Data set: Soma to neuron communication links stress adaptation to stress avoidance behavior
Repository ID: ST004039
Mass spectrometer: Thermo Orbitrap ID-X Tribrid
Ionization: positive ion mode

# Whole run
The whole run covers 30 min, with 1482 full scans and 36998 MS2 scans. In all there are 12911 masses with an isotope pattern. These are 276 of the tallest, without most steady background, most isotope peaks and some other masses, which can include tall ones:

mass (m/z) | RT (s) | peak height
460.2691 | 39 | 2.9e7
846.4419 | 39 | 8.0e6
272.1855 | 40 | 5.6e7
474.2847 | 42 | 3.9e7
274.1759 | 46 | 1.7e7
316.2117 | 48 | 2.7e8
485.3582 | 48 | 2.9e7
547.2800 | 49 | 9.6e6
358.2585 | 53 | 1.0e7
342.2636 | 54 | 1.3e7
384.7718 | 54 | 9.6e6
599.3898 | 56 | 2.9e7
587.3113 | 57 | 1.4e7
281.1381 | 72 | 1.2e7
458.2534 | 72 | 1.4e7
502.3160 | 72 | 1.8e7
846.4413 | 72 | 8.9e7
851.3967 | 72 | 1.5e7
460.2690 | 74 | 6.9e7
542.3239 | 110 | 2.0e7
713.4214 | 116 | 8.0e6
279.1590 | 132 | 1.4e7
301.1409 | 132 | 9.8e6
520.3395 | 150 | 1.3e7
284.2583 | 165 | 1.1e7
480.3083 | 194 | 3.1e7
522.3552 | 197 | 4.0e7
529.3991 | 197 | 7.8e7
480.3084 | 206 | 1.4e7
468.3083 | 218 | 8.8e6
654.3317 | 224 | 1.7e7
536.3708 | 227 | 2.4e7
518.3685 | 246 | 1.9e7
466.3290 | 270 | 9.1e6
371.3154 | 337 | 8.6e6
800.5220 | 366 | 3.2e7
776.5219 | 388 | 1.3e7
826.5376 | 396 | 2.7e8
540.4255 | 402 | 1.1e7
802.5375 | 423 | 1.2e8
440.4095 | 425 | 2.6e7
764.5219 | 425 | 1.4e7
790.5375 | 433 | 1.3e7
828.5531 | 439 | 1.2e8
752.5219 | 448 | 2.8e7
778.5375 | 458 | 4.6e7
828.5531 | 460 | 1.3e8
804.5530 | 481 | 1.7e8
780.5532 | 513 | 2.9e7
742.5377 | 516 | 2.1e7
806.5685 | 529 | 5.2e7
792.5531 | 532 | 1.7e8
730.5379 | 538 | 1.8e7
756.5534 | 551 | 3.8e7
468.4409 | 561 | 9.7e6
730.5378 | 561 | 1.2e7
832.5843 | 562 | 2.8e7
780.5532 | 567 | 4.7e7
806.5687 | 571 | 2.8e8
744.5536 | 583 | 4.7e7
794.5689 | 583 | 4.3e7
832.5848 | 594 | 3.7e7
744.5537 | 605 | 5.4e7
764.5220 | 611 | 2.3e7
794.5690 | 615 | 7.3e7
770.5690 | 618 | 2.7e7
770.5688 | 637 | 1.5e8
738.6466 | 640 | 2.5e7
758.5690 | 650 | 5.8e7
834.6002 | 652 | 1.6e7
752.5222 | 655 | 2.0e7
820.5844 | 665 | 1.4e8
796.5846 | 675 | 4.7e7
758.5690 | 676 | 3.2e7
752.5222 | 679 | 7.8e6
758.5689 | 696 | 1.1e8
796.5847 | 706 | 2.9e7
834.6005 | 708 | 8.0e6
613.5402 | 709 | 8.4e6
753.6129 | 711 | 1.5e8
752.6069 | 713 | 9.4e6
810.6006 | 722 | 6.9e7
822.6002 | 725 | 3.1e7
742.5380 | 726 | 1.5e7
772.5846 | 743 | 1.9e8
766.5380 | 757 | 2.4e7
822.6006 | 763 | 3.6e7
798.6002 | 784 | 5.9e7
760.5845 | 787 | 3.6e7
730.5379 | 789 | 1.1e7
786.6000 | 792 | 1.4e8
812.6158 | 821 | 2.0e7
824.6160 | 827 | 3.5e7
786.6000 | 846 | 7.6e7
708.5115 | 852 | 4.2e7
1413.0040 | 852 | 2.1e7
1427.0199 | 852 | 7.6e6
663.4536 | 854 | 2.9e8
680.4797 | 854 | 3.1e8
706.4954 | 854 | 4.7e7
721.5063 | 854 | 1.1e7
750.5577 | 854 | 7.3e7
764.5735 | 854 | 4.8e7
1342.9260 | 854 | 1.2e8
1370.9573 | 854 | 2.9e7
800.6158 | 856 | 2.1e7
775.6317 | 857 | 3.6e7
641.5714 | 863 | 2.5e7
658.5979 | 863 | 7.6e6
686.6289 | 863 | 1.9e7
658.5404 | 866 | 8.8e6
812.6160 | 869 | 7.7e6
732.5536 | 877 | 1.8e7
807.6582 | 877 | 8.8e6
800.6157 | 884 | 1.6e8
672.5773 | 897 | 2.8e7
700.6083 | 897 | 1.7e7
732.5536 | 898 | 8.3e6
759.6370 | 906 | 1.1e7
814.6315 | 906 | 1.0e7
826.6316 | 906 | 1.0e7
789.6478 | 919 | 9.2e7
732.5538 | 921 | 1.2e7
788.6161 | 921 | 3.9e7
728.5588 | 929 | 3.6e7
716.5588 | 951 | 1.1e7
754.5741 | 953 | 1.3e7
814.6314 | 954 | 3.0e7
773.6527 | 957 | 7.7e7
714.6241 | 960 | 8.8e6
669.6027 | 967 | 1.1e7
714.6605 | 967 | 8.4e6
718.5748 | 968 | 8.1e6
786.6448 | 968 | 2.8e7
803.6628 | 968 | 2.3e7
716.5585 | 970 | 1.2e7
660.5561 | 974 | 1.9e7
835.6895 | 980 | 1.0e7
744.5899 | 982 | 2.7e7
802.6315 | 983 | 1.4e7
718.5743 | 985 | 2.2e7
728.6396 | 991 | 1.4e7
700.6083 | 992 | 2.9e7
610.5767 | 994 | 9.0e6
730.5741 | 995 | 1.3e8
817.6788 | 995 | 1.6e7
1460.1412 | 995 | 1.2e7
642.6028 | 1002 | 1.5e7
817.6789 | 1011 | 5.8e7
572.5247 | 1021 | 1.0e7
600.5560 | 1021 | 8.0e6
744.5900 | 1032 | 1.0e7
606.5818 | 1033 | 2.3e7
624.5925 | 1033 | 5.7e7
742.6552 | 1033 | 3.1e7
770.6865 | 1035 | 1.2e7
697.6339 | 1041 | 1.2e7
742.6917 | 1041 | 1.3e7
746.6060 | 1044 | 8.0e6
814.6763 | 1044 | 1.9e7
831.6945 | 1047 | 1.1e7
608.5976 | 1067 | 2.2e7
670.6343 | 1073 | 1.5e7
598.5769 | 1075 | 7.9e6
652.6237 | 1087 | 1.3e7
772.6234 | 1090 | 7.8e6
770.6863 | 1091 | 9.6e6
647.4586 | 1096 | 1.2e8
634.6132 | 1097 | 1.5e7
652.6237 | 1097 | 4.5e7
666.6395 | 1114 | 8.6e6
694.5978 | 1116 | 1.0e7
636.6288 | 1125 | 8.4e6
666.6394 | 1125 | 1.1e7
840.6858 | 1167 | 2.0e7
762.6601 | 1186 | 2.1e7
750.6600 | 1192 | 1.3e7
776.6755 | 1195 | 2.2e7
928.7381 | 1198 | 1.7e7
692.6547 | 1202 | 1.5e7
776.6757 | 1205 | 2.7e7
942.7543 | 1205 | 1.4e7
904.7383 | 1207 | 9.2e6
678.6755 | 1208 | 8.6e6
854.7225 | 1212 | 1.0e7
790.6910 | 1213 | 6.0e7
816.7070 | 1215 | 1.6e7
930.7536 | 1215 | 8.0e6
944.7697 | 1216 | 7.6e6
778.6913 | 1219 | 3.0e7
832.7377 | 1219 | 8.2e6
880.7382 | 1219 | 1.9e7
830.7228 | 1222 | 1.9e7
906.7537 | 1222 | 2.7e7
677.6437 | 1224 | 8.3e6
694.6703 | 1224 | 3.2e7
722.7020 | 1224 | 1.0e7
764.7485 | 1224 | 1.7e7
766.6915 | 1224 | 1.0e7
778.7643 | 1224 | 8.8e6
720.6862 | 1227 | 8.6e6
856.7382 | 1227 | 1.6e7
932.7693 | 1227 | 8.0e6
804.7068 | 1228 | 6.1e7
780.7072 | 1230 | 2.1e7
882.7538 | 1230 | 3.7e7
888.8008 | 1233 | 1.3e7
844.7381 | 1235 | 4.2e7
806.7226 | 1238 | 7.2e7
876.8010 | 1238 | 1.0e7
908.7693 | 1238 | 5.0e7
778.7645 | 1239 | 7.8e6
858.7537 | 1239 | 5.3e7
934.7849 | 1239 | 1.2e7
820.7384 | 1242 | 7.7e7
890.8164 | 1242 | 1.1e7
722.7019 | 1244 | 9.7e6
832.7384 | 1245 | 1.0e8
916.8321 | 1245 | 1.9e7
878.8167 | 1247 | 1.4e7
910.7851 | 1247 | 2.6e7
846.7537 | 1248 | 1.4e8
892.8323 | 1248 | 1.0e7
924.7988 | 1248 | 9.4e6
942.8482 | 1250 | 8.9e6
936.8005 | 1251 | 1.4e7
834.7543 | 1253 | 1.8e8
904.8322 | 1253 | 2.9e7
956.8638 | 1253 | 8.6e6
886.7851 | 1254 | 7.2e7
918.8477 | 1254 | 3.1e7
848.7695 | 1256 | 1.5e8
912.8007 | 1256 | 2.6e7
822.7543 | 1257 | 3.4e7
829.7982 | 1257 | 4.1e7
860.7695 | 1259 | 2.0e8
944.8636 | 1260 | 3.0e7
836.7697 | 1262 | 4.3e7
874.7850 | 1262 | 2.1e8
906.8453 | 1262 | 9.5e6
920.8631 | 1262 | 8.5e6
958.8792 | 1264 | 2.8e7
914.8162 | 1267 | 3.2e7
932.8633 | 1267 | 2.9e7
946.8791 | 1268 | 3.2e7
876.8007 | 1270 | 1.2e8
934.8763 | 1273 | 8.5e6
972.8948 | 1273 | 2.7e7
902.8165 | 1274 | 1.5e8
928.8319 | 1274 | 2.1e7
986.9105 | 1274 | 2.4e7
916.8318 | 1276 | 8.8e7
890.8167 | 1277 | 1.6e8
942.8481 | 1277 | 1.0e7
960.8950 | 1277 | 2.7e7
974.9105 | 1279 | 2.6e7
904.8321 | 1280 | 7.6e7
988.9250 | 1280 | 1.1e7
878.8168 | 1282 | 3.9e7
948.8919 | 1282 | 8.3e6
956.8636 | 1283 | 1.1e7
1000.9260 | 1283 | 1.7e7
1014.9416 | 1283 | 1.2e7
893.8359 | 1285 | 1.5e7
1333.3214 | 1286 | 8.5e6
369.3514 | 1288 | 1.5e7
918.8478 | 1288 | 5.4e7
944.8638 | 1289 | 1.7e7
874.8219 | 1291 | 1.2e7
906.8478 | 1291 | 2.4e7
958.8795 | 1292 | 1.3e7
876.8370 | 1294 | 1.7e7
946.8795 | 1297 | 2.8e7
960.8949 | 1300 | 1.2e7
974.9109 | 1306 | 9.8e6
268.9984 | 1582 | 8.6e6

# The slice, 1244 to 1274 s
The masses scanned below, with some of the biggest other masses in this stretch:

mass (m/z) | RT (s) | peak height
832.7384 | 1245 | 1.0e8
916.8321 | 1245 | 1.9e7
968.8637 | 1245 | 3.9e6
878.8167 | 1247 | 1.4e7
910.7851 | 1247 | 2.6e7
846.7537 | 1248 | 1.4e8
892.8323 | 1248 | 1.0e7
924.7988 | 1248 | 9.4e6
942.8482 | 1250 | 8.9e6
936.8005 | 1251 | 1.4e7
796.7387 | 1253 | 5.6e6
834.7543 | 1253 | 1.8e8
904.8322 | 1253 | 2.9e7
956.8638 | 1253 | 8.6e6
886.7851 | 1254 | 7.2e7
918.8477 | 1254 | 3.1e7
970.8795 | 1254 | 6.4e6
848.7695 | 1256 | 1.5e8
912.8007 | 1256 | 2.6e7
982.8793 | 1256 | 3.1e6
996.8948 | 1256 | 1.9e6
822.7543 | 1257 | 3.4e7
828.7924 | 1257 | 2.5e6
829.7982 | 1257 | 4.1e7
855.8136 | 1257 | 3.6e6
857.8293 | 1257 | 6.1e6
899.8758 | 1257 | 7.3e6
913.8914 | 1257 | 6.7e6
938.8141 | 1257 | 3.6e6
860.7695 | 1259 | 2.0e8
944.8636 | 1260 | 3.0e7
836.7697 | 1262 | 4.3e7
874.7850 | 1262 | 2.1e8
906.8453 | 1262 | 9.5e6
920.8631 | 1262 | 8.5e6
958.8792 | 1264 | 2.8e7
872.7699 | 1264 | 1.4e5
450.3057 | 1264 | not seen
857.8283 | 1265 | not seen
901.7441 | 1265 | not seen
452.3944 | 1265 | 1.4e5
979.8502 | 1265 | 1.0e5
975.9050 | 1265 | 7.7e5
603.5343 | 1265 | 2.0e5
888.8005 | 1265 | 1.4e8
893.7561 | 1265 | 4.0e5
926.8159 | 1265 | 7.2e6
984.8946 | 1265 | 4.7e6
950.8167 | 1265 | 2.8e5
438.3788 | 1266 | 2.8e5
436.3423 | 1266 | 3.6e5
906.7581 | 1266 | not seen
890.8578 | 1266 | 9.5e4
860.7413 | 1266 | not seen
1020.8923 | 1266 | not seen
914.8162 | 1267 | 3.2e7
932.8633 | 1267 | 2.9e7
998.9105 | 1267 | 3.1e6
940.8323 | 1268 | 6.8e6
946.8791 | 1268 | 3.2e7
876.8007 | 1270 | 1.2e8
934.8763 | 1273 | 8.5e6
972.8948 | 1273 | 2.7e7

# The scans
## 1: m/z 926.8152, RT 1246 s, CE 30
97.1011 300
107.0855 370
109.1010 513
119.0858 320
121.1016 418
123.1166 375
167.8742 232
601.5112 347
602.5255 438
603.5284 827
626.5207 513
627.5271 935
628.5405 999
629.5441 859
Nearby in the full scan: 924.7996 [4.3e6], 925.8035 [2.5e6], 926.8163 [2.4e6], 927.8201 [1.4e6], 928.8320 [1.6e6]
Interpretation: Best ion formula, uncertain: C59H108NO6+.
Annotated peaks: m/z 628.5405 C41H72O4+•; m/z 602.5255 C39H70O4+•; m/z 123.1166 C9H15+; m/z 121.1016 C9H13+; m/z 119.0858 C9H11+; m/z 109.1010 C8H13+; m/z 107.0855 C8H11+; m/z 97.1011 C7H13+

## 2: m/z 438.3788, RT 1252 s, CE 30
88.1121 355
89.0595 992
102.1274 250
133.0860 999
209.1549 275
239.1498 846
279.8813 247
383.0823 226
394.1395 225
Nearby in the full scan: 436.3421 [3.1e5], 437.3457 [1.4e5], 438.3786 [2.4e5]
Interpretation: Composition C23H52NO6+; not identified further. Class: Organooxygen compounds.

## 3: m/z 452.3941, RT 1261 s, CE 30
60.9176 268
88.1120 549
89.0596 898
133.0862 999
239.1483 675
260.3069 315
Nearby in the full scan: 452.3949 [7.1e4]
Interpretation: Best ion formula, uncertain: C24H54NO6+. Class: Organooxygen compounds.
Annotated peaks: m/z 239.1483 C10H23O6+

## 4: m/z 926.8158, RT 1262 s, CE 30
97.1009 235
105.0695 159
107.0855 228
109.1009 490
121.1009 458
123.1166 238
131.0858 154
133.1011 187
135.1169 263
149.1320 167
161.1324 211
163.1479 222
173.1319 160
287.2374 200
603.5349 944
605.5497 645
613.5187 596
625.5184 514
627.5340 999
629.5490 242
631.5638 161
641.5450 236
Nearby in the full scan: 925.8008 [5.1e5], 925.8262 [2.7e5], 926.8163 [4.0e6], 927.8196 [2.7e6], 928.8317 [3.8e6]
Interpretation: Level 3: TG 56:5 | C59H104O6 | [M+NH4]+.
Annotated peaks: m/z 631.5638 C41H75O4+; m/z 629.5490 C41H73O4+; m/z 627.5340 C41H71O4+; m/z 625.5184 C41H69O4+; m/z 613.5187 C40H69O4+; m/z 605.5497 C39H73O4+; m/z 603.5349 C39H71O4+; m/z 287.2374 C20H31O+; m/z 173.1319 C13H17+; m/z 163.1479 C12H19+; m/z 161.1324 C12H17+; m/z 149.1320 C11H17+; m/z 135.1169 C10H15+; m/z 133.1011 C10H13+; m/z 131.0858 C10H11+; m/z 123.1166 C9H15+; m/z 121.1009 C9H13+; m/z 109.1009 C8H13+; m/z 107.0855 C8H11+; m/z 105.0695 C8H9+; m/z 97.1009 C7H13+

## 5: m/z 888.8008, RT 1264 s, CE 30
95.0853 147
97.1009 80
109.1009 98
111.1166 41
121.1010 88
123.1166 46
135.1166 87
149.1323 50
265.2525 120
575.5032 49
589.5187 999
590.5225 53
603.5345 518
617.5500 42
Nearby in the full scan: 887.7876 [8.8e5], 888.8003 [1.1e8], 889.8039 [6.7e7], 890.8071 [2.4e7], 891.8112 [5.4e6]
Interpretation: triacylglycerol; TG 53:3; C56H102O6; [M+NH4]+. Sum composition; the individual chains are not resolved.
Annotated peaks: m/z 617.5500 C40H73O4+; m/z 603.5345 C39H71O4+; m/z 589.5187 C38H69O4+; m/z 575.5032 C37H67O4+; m/z 265.2525 C18H33O+; m/z 149.1323 C11H17+; m/z 135.1166 C10H15+; m/z 123.1166 C9H15+; m/z 121.1010 C9H13+; m/z 111.1166 C8H15+; m/z 109.1009 C8H13+; m/z 97.1009 C7H13+; m/z 95.0853 C7H11+

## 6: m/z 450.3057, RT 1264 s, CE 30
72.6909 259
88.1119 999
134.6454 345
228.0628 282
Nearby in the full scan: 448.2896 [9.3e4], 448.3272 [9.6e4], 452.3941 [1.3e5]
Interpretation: Best ion formula, uncertain: C22H44NO8+. This ion alone may not settle the call.
Annotated peaks: m/z 228.0628 C10H12O6+•; m/z 88.1119 C5H14N+

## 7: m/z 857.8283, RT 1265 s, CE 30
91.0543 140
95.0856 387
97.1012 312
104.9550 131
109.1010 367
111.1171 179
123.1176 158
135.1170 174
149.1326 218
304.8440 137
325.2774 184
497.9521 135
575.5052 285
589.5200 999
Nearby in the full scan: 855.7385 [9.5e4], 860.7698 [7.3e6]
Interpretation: Low-mass fragments fit 149.1326 C11H17+, 135.1170 C10H15+, 109.1010 C8H13+, 97.1012 C7H13+, 95.0856 C7H11+, 91.0543 C7H7+.

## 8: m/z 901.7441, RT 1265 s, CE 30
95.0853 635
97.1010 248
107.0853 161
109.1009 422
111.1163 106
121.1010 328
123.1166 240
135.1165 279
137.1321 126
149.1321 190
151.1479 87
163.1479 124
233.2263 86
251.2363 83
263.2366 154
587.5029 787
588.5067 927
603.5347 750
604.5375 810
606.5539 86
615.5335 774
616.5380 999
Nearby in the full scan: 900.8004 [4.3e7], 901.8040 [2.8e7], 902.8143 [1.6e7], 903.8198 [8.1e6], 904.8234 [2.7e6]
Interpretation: Low-mass fragments fit 163.1479 C12H19+, 151.1479 C11H19+, 149.1321 C11H17+, 137.1321 C10H17+, 135.1165 C10H15+, 123.1166 C9H15+, 121.1010 C9H13+, 111.1163 C8H15+, 109.1009 C8H13+, 107.0853 C8H11+, 97.1010 C7H13+, 95.0853 C7H11+.

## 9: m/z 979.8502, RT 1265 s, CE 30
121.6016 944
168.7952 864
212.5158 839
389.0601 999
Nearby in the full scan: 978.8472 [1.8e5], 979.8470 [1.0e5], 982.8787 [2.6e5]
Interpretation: Best ion formula, uncertain: C63H112NO6+. The selected precursor is its M+1 isotope peak.

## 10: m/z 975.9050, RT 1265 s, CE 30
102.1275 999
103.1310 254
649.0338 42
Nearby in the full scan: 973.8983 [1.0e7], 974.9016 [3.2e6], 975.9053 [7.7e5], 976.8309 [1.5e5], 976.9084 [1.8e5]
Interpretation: Composition C61H119N2O6+; not identified further. This ion alone may not settle the call.
Annotated peaks: m/z 102.1275 C6H16N+

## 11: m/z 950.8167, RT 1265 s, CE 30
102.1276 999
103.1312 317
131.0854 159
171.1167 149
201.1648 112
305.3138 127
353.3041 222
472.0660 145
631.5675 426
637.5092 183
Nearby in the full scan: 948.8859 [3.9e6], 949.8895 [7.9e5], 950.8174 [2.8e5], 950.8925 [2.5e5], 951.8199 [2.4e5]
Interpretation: Best ion formula, uncertain: C61H108NO6+.
Annotated peaks: m/z 631.5675 C44H73NO+•; m/z 353.3041 C22H41O3+; m/z 171.1167 C13H15+; m/z 131.0854 C10H11+

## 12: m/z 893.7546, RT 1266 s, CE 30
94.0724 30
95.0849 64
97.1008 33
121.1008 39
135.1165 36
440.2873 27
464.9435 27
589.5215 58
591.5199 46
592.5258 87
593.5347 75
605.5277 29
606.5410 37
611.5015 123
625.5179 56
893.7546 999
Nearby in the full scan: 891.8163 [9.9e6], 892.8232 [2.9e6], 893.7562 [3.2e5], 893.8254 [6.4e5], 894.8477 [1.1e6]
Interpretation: Elutes with scan 5, and together they fit one molecule, C56H102O6, as [M+NH4]+ there and [M+Na]+ here. The ion is then C56H102NaO6+.

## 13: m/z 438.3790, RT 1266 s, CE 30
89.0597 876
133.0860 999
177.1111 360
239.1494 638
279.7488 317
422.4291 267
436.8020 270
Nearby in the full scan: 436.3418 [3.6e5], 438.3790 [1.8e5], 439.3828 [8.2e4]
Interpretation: Best ion formula, uncertain: C23H52NO6+. A better scan would help confirm this.
Ranked candidates for C23H48O6 [M+NH4]+: 2-[2-[2-[2-(2-tridecoxyethoxy)ethoxy]ethoxy]ethoxy]ethanol, CCCCCCCCCCCCCOCCOCCOCCOCCOCCO: 11%; CCC(CCCCCCOCCOCCOCCOCCOCCO)CC(C)C: 7%; CCCCCCCCCC(CCC)OCCOCCOCCOCCOCCO: 3%; none of these: 79%
Annotated peaks: m/z 239.1494 C10H23O6+ (loss of C13H29N)

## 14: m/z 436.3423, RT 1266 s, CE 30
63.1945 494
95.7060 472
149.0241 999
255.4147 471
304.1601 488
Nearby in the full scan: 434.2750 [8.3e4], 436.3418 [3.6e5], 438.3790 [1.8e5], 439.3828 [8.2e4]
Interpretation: Composition C26H46NO4+; not identified further. A better scan would help confirm this. Much of the strong signal is not assigned to this ion.

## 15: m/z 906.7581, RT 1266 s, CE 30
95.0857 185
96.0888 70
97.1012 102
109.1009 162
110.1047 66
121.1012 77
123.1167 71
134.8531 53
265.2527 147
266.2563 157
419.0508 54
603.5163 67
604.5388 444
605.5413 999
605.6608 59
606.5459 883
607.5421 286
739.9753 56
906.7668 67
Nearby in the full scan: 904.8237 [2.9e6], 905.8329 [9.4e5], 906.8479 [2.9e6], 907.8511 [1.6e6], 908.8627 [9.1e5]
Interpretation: Low-mass fragments fit 123.1167 C9H15+, 121.1012 C9H13+, 109.1009 C8H13+, 97.1012 C7H13+, 95.0857 C7H11+.

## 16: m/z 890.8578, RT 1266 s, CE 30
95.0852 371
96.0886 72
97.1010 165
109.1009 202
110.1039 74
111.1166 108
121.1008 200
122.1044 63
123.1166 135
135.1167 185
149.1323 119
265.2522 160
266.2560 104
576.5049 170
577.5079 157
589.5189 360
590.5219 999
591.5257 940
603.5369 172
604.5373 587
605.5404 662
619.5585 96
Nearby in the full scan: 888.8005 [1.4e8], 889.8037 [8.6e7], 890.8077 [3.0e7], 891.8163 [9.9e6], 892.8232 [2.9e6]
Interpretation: Low-mass fragments fit 149.1323 C11H17+, 135.1167 C10H15+, 123.1166 C9H15+, 121.1008 C9H13+, 111.1166 C8H15+, 109.1009 C8H13+, 97.1010 C7H13+, 95.0852 C7H11+.

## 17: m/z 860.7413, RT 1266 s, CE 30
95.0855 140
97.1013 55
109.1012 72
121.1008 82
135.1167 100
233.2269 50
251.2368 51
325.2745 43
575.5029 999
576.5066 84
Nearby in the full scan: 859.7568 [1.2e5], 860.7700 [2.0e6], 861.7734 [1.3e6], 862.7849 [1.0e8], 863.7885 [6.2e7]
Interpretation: Low-mass fragments fit 135.1167 C10H15+, 121.1008 C9H13+, 109.1012 C8H13+, 97.1013 C7H13+, 95.0855 C7H11+.

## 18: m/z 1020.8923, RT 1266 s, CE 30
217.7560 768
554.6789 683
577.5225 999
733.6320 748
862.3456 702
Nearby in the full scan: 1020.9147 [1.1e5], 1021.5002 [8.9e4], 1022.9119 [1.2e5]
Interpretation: Best ion formula, uncertain: C66H118NO6+. A better scan would help confirm this. Much of the strong signal is not assigned to this ion.

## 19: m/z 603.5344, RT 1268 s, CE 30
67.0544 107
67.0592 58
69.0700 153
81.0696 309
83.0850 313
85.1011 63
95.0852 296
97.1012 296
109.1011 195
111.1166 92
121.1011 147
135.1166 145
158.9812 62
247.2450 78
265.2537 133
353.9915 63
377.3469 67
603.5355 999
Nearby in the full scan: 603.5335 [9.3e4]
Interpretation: Comes out with scan 4, whose fragments include this mass, so it may be a piece formed before the scan. Going by this scan only: Composition C39H71O4+; not identified further. Class: Glycerolipids.
Annotated peaks: m/z 603.5355 C39H71O4+ (precursor); m/z 135.1166 C10H15+; m/z 121.1011 C9H13+; m/z 111.1166 C8H15+; m/z 109.1011 C8H13+; m/z 97.1012 C7H13+; m/z 95.0852 C7H11+; m/z 85.1011 C6H13+; m/z 83.0850 C6H11+; m/z 81.0696 C6H9+; m/z 69.0700 C5H9+; m/z 67.0544 C5H7+

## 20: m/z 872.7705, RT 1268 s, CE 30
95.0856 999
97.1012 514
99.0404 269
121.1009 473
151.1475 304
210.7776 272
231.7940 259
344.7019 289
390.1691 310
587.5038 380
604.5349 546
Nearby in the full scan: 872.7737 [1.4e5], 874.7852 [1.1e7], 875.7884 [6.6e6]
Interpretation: Best ion formula, uncertain: C55H102NO6+.
Annotated peaks: m/z 587.5038 C38H67O4+; m/z 151.1475 C11H19+; m/z 121.1009 C9H13+; m/z 97.1012 C7H13+; m/z 95.0856 C7H11+

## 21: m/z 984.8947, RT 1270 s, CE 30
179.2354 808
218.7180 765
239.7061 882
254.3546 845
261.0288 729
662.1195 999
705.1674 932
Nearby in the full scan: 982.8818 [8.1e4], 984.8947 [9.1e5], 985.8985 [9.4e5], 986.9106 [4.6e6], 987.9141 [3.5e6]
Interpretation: Best ion formula, uncertain: C63H118NO6+. Much of the strong signal is not assigned to this ion.

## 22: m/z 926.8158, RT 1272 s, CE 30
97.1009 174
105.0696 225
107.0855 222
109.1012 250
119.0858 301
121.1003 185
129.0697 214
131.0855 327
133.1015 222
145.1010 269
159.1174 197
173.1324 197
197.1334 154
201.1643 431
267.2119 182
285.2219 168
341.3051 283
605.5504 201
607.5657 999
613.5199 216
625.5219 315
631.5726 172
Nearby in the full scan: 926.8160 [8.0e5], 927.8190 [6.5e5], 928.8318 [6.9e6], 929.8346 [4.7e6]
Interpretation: Likely formula C59H104O6 ([M+NH4]+, ion C59H108NO6+). Class: Glycerolipids.
Annotated peaks: m/z 607.5657 C39H75O4+; m/z 605.5504 C39H73O4+; m/z 341.3051 C21H41O3+; m/z 201.1643 C15H21+; m/z 173.1324 C13H17+; m/z 159.1174 C12H15+; m/z 145.1010 C11H13+; m/z 133.1015 C10H13+; m/z 131.0855 C10H11+; m/z 129.0697 C10H9+; m/z 121.1003 C9H13+; m/z 119.0858 C9H11+; m/z 109.1012 C8H13+; m/z 107.0855 C8H11+; m/z 105.0696 C8H9+; m/z 97.1009 C7H13+

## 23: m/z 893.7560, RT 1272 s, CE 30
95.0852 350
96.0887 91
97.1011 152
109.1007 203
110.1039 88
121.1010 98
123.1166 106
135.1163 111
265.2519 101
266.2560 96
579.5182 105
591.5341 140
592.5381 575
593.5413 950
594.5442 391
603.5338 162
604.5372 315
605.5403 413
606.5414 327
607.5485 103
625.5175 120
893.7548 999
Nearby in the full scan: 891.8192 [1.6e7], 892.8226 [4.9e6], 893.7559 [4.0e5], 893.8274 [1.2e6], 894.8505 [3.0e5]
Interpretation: Elutes with scan 5, and the two masses fit one molecule, C56H102O6, as [M+NH4]+ there and [M+Na]+ here. So this ion is probably C56H102NaO6+.
Annotated peaks: m/z 893.7548 C56H102NaO6+ (precursor); m/z 625.5175 C41H69O4+; m/z 603.5338 C39H71O4+; m/z 591.5341 C38H71O4+; m/z 265.2519 C18H33O+; m/z 135.1163 C10H15+; m/z 123.1166 C9H15+; m/z 121.1010 C9H13+; m/z 109.1007 C8H13+; m/z 97.1011 C7H13+; m/z 95.0852 C7H11+

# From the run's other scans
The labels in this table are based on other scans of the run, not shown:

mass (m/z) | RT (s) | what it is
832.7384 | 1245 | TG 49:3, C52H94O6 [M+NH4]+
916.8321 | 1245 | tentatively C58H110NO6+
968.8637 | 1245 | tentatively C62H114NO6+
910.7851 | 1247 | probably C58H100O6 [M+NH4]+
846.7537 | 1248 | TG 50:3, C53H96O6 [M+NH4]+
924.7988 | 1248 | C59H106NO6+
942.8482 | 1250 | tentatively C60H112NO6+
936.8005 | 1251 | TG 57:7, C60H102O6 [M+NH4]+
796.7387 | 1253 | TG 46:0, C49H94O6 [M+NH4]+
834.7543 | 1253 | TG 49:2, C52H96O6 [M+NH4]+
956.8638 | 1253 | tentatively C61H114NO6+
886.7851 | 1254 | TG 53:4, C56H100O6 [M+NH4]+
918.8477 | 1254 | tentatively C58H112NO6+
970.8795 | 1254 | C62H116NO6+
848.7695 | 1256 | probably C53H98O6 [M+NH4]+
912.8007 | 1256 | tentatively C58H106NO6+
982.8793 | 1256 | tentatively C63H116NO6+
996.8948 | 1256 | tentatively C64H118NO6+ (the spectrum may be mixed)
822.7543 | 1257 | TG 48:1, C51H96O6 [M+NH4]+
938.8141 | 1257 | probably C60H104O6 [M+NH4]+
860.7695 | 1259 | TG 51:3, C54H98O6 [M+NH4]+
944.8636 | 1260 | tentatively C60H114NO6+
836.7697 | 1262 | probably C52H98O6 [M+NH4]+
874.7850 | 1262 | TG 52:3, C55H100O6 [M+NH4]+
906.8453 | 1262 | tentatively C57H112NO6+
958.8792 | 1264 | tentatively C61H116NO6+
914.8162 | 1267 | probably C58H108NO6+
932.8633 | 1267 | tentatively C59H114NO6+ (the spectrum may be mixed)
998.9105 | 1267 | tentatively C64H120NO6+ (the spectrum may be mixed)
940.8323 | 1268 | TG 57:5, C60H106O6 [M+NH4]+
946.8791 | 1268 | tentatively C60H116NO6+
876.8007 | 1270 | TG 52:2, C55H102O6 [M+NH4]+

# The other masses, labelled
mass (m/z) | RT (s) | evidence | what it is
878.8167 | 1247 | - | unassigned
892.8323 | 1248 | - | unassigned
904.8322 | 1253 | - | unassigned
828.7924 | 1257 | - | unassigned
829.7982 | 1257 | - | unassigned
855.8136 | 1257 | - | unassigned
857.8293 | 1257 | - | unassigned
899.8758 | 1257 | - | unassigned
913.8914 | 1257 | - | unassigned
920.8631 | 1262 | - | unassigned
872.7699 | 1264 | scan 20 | tentatively C55H102NO6+
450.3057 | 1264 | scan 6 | tentatively C22H44NO8+ (not in the survey scan, so doubtful)
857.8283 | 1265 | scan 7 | unassigned
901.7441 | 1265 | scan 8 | unassigned
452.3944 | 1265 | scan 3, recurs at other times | tentatively C24H54NO6+ (perhaps background, or a peak's tail)
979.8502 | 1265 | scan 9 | perhaps an isotope peak of C63H112NO6+
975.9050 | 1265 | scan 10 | probably C61H119N2O6+
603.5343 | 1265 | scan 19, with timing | C39H71O4+, probably an in-source fragment of the molecule that gives 888.8005 (TG 53:3)
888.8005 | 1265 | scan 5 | TG 53:3, C56H102O6 [M+NH4]+
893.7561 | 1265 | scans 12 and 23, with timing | probably [M+Na]+ of the molecule that gives 888.8005 (TG 53:3)
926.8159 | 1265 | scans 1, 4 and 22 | TG 56:5, C59H104O6 [M+NH4]+
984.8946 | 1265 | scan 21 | tentatively C63H118NO6+ (the spectrum may be mixed)
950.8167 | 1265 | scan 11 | tentatively C61H108NO6+
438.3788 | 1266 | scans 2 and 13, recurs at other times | C23H52NO6+ (perhaps background, or a peak's tail)
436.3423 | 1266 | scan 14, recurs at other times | probably C26H46NO4+ (the spectrum may be mixed) (perhaps background, or a peak's tail)
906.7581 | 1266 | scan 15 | unassigned
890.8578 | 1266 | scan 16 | unassigned
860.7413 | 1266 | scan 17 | unassigned
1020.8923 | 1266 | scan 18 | tentatively C66H118NO6+ (the spectrum may be mixed) (not in the survey scan, so doubtful)
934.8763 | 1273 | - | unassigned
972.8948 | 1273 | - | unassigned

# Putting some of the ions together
- At 1265 s, 3 masses probably come from one molecule, TG 53:3 (C56H102O6): 888.8005 [M+NH4]+, 893.7561 [M+Na]+ and 603.5343 fragment.